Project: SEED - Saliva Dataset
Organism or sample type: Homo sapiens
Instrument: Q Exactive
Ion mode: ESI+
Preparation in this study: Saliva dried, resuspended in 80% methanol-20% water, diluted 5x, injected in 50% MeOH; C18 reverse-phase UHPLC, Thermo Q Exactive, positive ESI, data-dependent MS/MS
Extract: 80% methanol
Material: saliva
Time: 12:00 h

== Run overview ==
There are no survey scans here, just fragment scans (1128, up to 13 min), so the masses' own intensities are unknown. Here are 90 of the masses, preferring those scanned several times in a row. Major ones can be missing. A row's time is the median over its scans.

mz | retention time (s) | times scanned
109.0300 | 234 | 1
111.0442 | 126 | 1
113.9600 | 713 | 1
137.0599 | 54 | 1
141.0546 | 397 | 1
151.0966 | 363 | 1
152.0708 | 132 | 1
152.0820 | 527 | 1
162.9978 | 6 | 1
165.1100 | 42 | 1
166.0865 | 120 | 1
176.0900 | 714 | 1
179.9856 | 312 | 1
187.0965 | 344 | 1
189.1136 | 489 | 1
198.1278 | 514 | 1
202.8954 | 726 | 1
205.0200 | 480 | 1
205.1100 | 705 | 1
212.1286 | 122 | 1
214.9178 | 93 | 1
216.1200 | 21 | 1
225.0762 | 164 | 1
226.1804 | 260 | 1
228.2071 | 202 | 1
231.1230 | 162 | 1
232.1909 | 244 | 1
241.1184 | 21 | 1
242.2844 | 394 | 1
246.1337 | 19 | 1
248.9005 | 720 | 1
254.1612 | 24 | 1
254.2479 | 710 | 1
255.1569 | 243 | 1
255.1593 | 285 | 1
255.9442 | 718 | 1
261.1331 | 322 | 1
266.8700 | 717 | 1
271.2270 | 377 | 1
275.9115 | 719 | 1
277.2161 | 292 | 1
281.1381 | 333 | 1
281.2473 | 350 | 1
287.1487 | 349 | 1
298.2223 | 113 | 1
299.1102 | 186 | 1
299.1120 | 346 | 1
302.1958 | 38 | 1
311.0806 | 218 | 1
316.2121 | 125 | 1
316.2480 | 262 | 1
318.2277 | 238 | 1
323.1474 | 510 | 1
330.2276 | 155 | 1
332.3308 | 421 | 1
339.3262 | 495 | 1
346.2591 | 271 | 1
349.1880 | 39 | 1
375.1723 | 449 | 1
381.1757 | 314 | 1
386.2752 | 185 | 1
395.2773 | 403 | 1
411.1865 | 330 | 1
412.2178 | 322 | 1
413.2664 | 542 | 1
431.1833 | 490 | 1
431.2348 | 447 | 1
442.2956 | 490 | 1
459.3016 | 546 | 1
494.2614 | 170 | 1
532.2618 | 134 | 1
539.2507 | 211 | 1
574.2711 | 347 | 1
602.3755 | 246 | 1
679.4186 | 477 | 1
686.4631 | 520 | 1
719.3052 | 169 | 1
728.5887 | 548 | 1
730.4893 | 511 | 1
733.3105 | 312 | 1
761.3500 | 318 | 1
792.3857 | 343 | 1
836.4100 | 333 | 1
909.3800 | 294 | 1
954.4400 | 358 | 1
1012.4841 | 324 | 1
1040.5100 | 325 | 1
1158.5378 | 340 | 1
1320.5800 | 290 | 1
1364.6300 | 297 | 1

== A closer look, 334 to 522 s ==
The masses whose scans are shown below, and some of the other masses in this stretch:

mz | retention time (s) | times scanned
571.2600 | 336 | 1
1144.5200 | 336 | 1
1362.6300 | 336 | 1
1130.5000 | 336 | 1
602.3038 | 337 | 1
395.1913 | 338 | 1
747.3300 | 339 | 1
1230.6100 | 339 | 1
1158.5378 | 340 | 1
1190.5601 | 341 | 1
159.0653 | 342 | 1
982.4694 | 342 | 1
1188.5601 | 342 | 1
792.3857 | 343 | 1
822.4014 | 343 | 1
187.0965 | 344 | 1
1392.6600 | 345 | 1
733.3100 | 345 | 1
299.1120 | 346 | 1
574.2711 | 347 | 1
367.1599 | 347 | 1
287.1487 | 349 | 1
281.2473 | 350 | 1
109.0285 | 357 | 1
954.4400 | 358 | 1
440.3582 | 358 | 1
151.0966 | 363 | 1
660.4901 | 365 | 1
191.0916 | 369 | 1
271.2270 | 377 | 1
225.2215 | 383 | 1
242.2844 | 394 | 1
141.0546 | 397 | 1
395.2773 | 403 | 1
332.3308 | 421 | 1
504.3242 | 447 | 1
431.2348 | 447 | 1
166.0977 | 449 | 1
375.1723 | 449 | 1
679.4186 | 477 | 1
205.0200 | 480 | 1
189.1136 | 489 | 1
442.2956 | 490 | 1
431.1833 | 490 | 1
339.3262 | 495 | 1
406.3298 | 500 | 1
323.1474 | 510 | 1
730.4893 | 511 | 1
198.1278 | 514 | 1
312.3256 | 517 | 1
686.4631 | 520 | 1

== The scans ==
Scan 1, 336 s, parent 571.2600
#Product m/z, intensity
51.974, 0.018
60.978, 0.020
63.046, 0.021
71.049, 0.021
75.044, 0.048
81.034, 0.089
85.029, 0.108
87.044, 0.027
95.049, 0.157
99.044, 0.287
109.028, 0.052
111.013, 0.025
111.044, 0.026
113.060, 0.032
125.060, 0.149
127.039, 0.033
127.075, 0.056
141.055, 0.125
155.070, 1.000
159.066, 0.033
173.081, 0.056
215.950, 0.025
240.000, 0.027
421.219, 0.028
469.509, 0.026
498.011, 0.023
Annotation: Ion formula probably C24H43O15+. Estimated probability 0.82.
Assigned peaks: 75.044: C3H7O2+; 81.034: C5H5O+; 85.029: C4H5O2+; 95.049: C6H7O+; 99.044: C5H7O2+; 109.028: C6H5O2+; 125.060: C7H9O2+; 127.075: C7H11O2+; 141.055: C7H9O3+; 155.070: C8H11O3+; 173.081: C8H13O4+

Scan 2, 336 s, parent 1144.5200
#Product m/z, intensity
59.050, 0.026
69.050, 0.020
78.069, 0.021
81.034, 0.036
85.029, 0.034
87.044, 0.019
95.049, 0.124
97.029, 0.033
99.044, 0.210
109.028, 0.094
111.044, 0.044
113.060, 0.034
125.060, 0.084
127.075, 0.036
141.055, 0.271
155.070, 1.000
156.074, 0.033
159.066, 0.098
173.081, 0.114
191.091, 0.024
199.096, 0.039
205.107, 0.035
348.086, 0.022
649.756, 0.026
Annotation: Ion formula probably C54H82NO25+. This ion alone may not settle the call. Estimated probability 0.58.
Assigned peaks: 95.049: C6H7O+; 99.044: C5H7O2+; 109.028: C6H5O2+; 111.044: C6H7O2+; 125.060: C7H9O2+; 141.055: C7H9O3+; 155.070: C8H11O3+; 159.066: C7H11O4+; 173.081: C8H13O4+

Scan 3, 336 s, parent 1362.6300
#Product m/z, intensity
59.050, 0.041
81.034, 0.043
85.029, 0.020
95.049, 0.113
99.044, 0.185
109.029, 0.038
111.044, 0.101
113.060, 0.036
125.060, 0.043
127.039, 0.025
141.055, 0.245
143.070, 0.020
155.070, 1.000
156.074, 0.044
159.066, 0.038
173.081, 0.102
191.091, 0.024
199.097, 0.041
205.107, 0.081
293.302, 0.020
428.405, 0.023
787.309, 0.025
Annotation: Small ions: 155.070 C8H11O3+, 141.055 C7H9O3+, 111.044 C6H7O2+, 99.044 C5H7O2+, 95.049 C6H7O+. No formula scored well. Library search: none.

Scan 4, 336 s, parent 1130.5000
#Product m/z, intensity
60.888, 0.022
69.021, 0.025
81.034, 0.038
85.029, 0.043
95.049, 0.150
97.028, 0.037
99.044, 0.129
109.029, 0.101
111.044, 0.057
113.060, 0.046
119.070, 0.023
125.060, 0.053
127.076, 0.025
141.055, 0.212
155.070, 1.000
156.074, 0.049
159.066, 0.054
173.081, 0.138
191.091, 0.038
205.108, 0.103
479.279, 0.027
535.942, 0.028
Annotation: Small ions: 155.070 C8H11O3+, 141.055 C7H9O3+, 111.044 C6H7O2+, 109.029 C6H5O2+, 99.044 C5H7O2+, 95.049 C6H7O+. No formula scored well. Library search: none.

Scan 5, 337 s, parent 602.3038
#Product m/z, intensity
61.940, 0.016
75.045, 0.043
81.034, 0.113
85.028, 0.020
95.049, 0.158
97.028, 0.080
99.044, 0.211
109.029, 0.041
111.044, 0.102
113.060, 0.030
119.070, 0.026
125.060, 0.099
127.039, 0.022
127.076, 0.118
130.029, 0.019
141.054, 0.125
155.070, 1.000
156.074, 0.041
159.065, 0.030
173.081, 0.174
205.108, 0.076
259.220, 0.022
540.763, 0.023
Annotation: Ion C25H48NO15+, likely [M+NH4]+ of C25H44O15; structure open. Estimated probability 0.89.
Assigned peaks: 75.045: C3H7O2+; 81.034: C5H5O+; 95.049: C6H7O+; 97.028: C5H5O2+; 99.044: C5H7O2+; 109.029: C6H5O2+; 111.044: C6H7O2+; 125.060: C7H9O2+; 127.076: C7H11O2+; 141.054: C7H9O3+; 155.070: C8H11O3+; 173.081: C8H13O4+; 205.108: C9H17O5+

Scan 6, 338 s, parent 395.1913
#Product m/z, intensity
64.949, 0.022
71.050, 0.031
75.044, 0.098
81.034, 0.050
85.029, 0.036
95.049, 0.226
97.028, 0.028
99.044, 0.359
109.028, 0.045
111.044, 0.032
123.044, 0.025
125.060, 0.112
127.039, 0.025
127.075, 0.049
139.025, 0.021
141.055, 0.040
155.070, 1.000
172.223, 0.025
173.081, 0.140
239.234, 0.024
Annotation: Ion C17H31O10+, likely [M+H]+ of C17H30O10; structure open. Estimated probability 0.79.
Candidates for C17H30O10 [M+H]+, with the chance of each: COCC1OC(OC2C3COC(O3)C(OC)C2OC)C(OC)C(OC)C1O (in silico), p=0.10; COCC1OC(OC2C3COC(O3)C(O)C2OC)C(OC)C(OC)C1OC (in silico), p=0.03; COCC1OC(OC2C=C(OC)C(O)OC2CO)C(OC)C(OC)C1OC, p=0.03; COCC1OC(OC2C3COC(O3)C(OC)C2OC)C(O)C(OC)C1OC (in silico), p=0.03; other, p=0.81
Assigned peaks: 75.044: C3H7O2+; 81.034: C5H5O+; 95.049: C6H7O+; 99.044: C5H7O2+; 109.028: C6H5O2+; 125.060: C7H9O2+; 127.075: C7H11O2+; 141.055: C7H9O3+; 155.070: C8H11O3+; 173.081: C8H13O4+

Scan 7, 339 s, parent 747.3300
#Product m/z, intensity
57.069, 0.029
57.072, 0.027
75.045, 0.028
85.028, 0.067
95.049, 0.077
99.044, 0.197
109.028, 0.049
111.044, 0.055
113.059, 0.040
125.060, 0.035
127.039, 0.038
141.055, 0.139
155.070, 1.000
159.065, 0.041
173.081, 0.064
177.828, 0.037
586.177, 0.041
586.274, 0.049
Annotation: Small ions: 155.070 C8H11O3+, 141.055 C7H9O3+, 111.044 C6H7O2+, 99.044 C5H7O2+, 95.049 C6H7O+, 85.028 C4H5O2+. Formula candidates: C49H47O7+ 0.09. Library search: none.

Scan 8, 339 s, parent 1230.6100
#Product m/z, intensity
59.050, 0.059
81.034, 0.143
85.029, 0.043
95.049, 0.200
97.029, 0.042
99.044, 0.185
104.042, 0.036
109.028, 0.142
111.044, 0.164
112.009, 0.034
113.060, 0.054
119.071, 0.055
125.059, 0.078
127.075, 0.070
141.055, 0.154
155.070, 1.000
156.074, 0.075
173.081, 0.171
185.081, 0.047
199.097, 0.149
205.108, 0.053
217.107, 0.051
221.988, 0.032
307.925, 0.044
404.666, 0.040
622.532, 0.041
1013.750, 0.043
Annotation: Small ions: 155.070 C8H11O3+, 141.055 C7H9O3+, 127.075 C7H11O2+, 113.060 C6H9O2+, 111.044 C6H7O2+, 99.044 C5H7O2+, 95.049 C6H7O+, 81.034 C5H5O+, 59.050 C3H7O+. No formula scored well. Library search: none.

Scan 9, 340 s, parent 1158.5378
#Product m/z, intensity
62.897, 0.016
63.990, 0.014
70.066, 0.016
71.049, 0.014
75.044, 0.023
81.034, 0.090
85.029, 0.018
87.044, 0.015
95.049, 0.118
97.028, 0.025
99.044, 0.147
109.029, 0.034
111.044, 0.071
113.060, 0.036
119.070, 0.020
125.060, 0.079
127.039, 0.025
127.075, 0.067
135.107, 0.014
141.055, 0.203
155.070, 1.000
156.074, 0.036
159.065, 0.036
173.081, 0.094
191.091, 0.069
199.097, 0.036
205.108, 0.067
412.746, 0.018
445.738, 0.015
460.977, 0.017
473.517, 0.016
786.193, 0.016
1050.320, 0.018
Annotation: Ion formula probably C48H88NO30+. Estimated probability 0.58.
Assigned peaks: 81.034: C5H5O+; 95.049: C6H7O+; 99.044: C5H7O2+; 111.044: C6H7O2+; 125.060: C7H9O2+; 127.075: C7H11O2+; 141.055: C7H9O3+; 155.070: C8H11O3+; 173.081: C8H13O4+; 191.091: C8H15O5+; 205.108: C9H17O5+

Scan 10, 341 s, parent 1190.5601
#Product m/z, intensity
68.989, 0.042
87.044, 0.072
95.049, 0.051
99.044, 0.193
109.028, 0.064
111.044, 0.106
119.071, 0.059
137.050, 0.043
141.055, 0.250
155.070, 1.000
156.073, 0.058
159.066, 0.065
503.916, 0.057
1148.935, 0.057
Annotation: Small ions: 159.066 C7H11O4+, 155.070 C8H11O3+, 119.071 C5H11O3+, 111.044 C6H7O2+, 109.028 C6H5O2+, 99.044 C5H7O2+, 95.049 C6H7O+, 87.044 C4H7O2+. No formula scored well. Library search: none.

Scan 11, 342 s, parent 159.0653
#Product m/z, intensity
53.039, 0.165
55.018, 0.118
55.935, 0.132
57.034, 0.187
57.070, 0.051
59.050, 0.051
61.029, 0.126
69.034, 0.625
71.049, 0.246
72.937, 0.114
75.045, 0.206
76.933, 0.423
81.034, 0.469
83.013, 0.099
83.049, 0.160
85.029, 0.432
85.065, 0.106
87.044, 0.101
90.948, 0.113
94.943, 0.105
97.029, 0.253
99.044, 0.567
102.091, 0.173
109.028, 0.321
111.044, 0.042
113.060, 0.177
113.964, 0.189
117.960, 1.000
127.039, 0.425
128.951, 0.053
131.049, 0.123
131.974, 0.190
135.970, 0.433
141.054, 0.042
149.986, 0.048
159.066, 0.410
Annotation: Ion C7H11O4+, likely [M+H]+ of C7H10O4; structure open. Estimated probability 0.75.
Assigned peaks: 53.039: C4H5+ (C3H6O4 lost); 55.018: C3H3O+ (C4H8O3 lost); 57.034: C3H5O+ (C4H6O3 lost); 57.070: C4H9+ (C3H2O4 lost); 59.050: C3H7O+ (C4H4O3 lost); 61.029: C2H5O2+ (C5H6O2 lost); 69.034: C4H5O+ (C3H6O3 lost); 71.049: C4H7O+ (C3H4O3 lost); 75.045: C3H7O2+ (C4H4O2 lost); 81.034: C5H5O+ (C2H6O3 lost); 83.013: C4H3O2+ (C3H8O2 lost); 83.049: C5H7O+ (C2H4O3 lost); 85.029: C4H5O2+ (C3H6O2 lost); 85.065: C5H9O+ (C2H2O3 lost); 87.044: C4H7O2+ (C3H4O2 lost); 97.029: C5H5O2+ (C2H6O2 lost); 99.044: C5H7O2+ (C2H4O2 lost); 109.028: C6H5O2+; 111.044: C6H7O2+ (CH4O2 lost); 113.060: C6H9O2+ (CH2O2 lost); 127.039: C6H7O3+ (CH4O lost); 141.054: C7H9O3+ (H2O lost); 159.066: C7H11O4+ precursor

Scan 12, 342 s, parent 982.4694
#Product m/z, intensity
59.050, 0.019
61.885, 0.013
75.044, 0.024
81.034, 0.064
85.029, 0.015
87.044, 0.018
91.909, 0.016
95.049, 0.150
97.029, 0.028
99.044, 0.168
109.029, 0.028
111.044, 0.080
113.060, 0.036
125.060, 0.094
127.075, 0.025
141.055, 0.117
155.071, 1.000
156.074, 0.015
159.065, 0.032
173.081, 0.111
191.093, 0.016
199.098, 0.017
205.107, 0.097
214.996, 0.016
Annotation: Small ions: 155.071 C8H11O3+, 141.055 C7H9O3+, 125.060 C7H9O2+, 111.044 C6H7O2+, 99.044 C5H7O2+, 95.049 C6H7O+, 81.034 C5H5O+. No formula scored well. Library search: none.

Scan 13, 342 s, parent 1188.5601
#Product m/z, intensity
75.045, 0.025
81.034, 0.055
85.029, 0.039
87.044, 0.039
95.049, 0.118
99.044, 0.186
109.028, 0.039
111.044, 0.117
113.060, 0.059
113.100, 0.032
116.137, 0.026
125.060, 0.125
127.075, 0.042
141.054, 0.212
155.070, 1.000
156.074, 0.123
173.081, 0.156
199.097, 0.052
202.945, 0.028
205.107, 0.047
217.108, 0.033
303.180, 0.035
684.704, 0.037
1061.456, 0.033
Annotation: Small ions: 155.070 C8H11O3+, 125.060 C7H9O2+, 113.060 C6H9O2+, 111.044 C6H7O2+, 99.044 C5H7O2+, 95.049 C6H7O+, 81.034 C5H5O+. No formula scored well. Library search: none.

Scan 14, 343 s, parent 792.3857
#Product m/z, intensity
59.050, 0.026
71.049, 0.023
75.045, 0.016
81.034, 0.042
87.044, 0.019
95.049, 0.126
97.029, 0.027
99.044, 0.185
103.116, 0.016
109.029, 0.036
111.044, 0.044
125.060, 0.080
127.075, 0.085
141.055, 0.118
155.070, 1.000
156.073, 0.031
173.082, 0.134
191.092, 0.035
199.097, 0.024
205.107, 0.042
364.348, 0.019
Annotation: Small ions: 155.070 C8H11O3+, 141.055 C7H9O3+, 125.060 C7H9O2+, 99.044 C5H7O2+, 95.049 C6H7O+. No formula scored well. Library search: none.

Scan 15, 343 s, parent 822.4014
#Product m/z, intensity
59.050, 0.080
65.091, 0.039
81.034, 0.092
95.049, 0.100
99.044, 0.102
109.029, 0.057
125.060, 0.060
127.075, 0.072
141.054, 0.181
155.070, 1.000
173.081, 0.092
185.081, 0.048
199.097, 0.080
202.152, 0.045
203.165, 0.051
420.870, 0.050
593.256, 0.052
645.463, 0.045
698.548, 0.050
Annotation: Small ions: 155.070 C8H11O3+, 127.075 C7H11O2+, 125.060 C7H9O2+, 109.029 C6H5O2+, 99.044 C5H7O2+, 95.049 C6H7O+, 81.034 C5H5O+, 59.050 C3H7O+. No formula scored well. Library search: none.

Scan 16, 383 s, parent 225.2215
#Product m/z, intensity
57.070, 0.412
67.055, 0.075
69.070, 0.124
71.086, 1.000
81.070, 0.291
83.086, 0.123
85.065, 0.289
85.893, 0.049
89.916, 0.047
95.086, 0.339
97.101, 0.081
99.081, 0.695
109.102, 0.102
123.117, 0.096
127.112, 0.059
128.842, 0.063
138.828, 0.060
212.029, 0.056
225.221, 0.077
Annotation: Ion formula C15H29O+; adduct and structure open. Estimated probability 1.00.
Assigned peaks: 57.070: C4H9+ (C11H20O lost); 67.055: C5H7+ (C10H22O lost); 69.070: C5H9+ (C10H20O lost); 71.086: C5H11+ (C10H18O lost); 81.070: C6H9+ (C9H20O lost); 83.086: C6H11+ (C9H18O lost); 85.065: C5H9O+ (C10H20 lost); 95.086: C7H11+ (C8H18O lost); 97.101: C7H13+ (C8H16O lost); 99.081: C6H11O+ (C9H18 lost); 109.102: C8H13+ (C7H16O lost); 123.117: C9H15+ (C6H14O lost); 127.112: C8H15O+ (C7H14 lost); 225.221: C15H29O+ precursor

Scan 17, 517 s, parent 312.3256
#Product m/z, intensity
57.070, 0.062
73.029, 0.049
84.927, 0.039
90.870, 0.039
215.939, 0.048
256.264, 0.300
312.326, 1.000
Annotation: Ion formula C20H42NO+; adduct and structure open. Estimated probability 0.98.
Assigned peaks: 57.070: C4H9+; 256.264: C16H34NO+ (C4H8 lost); 312.326: C20H42NO+ precursor

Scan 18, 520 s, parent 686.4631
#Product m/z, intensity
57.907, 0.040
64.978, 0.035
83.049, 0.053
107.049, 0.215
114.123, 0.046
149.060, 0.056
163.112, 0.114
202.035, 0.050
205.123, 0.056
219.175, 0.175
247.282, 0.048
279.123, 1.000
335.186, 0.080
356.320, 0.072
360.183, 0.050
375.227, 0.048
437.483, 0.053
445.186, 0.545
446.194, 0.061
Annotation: Ion C40H64NO8+, likely [M+NH4]+ of C40H60O8; structure open. Estimated probability 0.94. Likely class: Benzene and substituted derivatives.
Candidates for C40H60O8 [M+NH4]+, with the chance of each: CC(C)(C)c1cc(CCC(=O)OCC2(COC(=O)CCc3cc(C(C)(C)C)c(O)c(C(C)(C)C)c3)COCOC2)cc(C(C)(C)C)c1O (in silico), p=0.19; CC(COC=O)(COC(=O)CCc1cc(C(C)(C)C)c(O)c(C(C)(C)C)c1)COC(=O)CCc1cc(C(C)(C)C)c(O)c(C(C)(C)C)c1, p=0.05; other, p=0.76
Assigned peaks: 83.049: C5H7O+; 107.049: C7H7O+; 149.060: C9H9O2+; 163.112: C11H15O+; 202.035: C7H8NO6+; 205.123: C13H17O2+; 219.175: C15H23O+; 279.123: C15H19O5+; 335.186: C19H27O5+; 445.186: C24H29O8+

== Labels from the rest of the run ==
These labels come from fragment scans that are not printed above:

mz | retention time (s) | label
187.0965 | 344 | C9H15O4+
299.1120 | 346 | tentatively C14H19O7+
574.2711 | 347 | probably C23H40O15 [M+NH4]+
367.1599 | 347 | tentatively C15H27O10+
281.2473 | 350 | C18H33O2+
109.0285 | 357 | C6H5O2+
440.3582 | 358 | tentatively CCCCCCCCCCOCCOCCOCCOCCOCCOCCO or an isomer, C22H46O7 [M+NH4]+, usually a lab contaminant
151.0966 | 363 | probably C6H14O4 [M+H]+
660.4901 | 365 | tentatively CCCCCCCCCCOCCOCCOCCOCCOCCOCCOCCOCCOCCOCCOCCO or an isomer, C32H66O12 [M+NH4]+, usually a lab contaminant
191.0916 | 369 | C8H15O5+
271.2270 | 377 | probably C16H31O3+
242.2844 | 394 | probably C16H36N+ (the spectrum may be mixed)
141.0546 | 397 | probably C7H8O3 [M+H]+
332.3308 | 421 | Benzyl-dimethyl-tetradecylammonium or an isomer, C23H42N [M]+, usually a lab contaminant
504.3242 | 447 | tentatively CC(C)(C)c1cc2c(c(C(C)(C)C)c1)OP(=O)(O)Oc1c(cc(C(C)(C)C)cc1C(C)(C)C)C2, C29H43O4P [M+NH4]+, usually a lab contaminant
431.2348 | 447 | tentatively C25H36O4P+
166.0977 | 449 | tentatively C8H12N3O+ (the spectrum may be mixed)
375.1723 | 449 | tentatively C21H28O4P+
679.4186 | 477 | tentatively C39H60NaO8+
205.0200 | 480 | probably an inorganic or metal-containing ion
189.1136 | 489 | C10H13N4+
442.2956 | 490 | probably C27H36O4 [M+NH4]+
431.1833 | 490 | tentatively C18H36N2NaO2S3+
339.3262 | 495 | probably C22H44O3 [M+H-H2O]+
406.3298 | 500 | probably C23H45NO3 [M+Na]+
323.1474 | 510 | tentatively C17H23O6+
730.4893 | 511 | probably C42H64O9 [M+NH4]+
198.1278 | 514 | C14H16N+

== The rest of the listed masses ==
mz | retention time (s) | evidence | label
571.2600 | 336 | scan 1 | tentatively C24H43O15+
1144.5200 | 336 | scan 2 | tentatively C54H82NO25+
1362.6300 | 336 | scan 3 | unknown
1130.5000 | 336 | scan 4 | unknown
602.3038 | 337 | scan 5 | probably C25H44O15 [M+NH4]+
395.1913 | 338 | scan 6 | probably C17H30O10 [M+H]+
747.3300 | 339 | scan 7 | unknown
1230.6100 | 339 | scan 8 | unknown
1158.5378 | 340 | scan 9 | tentatively C48H88NO30+
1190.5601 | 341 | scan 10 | unknown
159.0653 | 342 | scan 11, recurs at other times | probably C7H10O4 [M+H]+ (perhaps background, or a peak's tail)
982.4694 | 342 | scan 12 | unknown
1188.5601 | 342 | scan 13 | unknown
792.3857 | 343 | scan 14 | unknown
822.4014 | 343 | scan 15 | unknown
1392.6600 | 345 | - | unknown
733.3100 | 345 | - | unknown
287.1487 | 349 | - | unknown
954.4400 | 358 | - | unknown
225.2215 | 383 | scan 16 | C15H29O+
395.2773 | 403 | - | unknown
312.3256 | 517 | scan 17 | C20H42NO+
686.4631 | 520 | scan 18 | probably C40H60O8 [M+NH4]+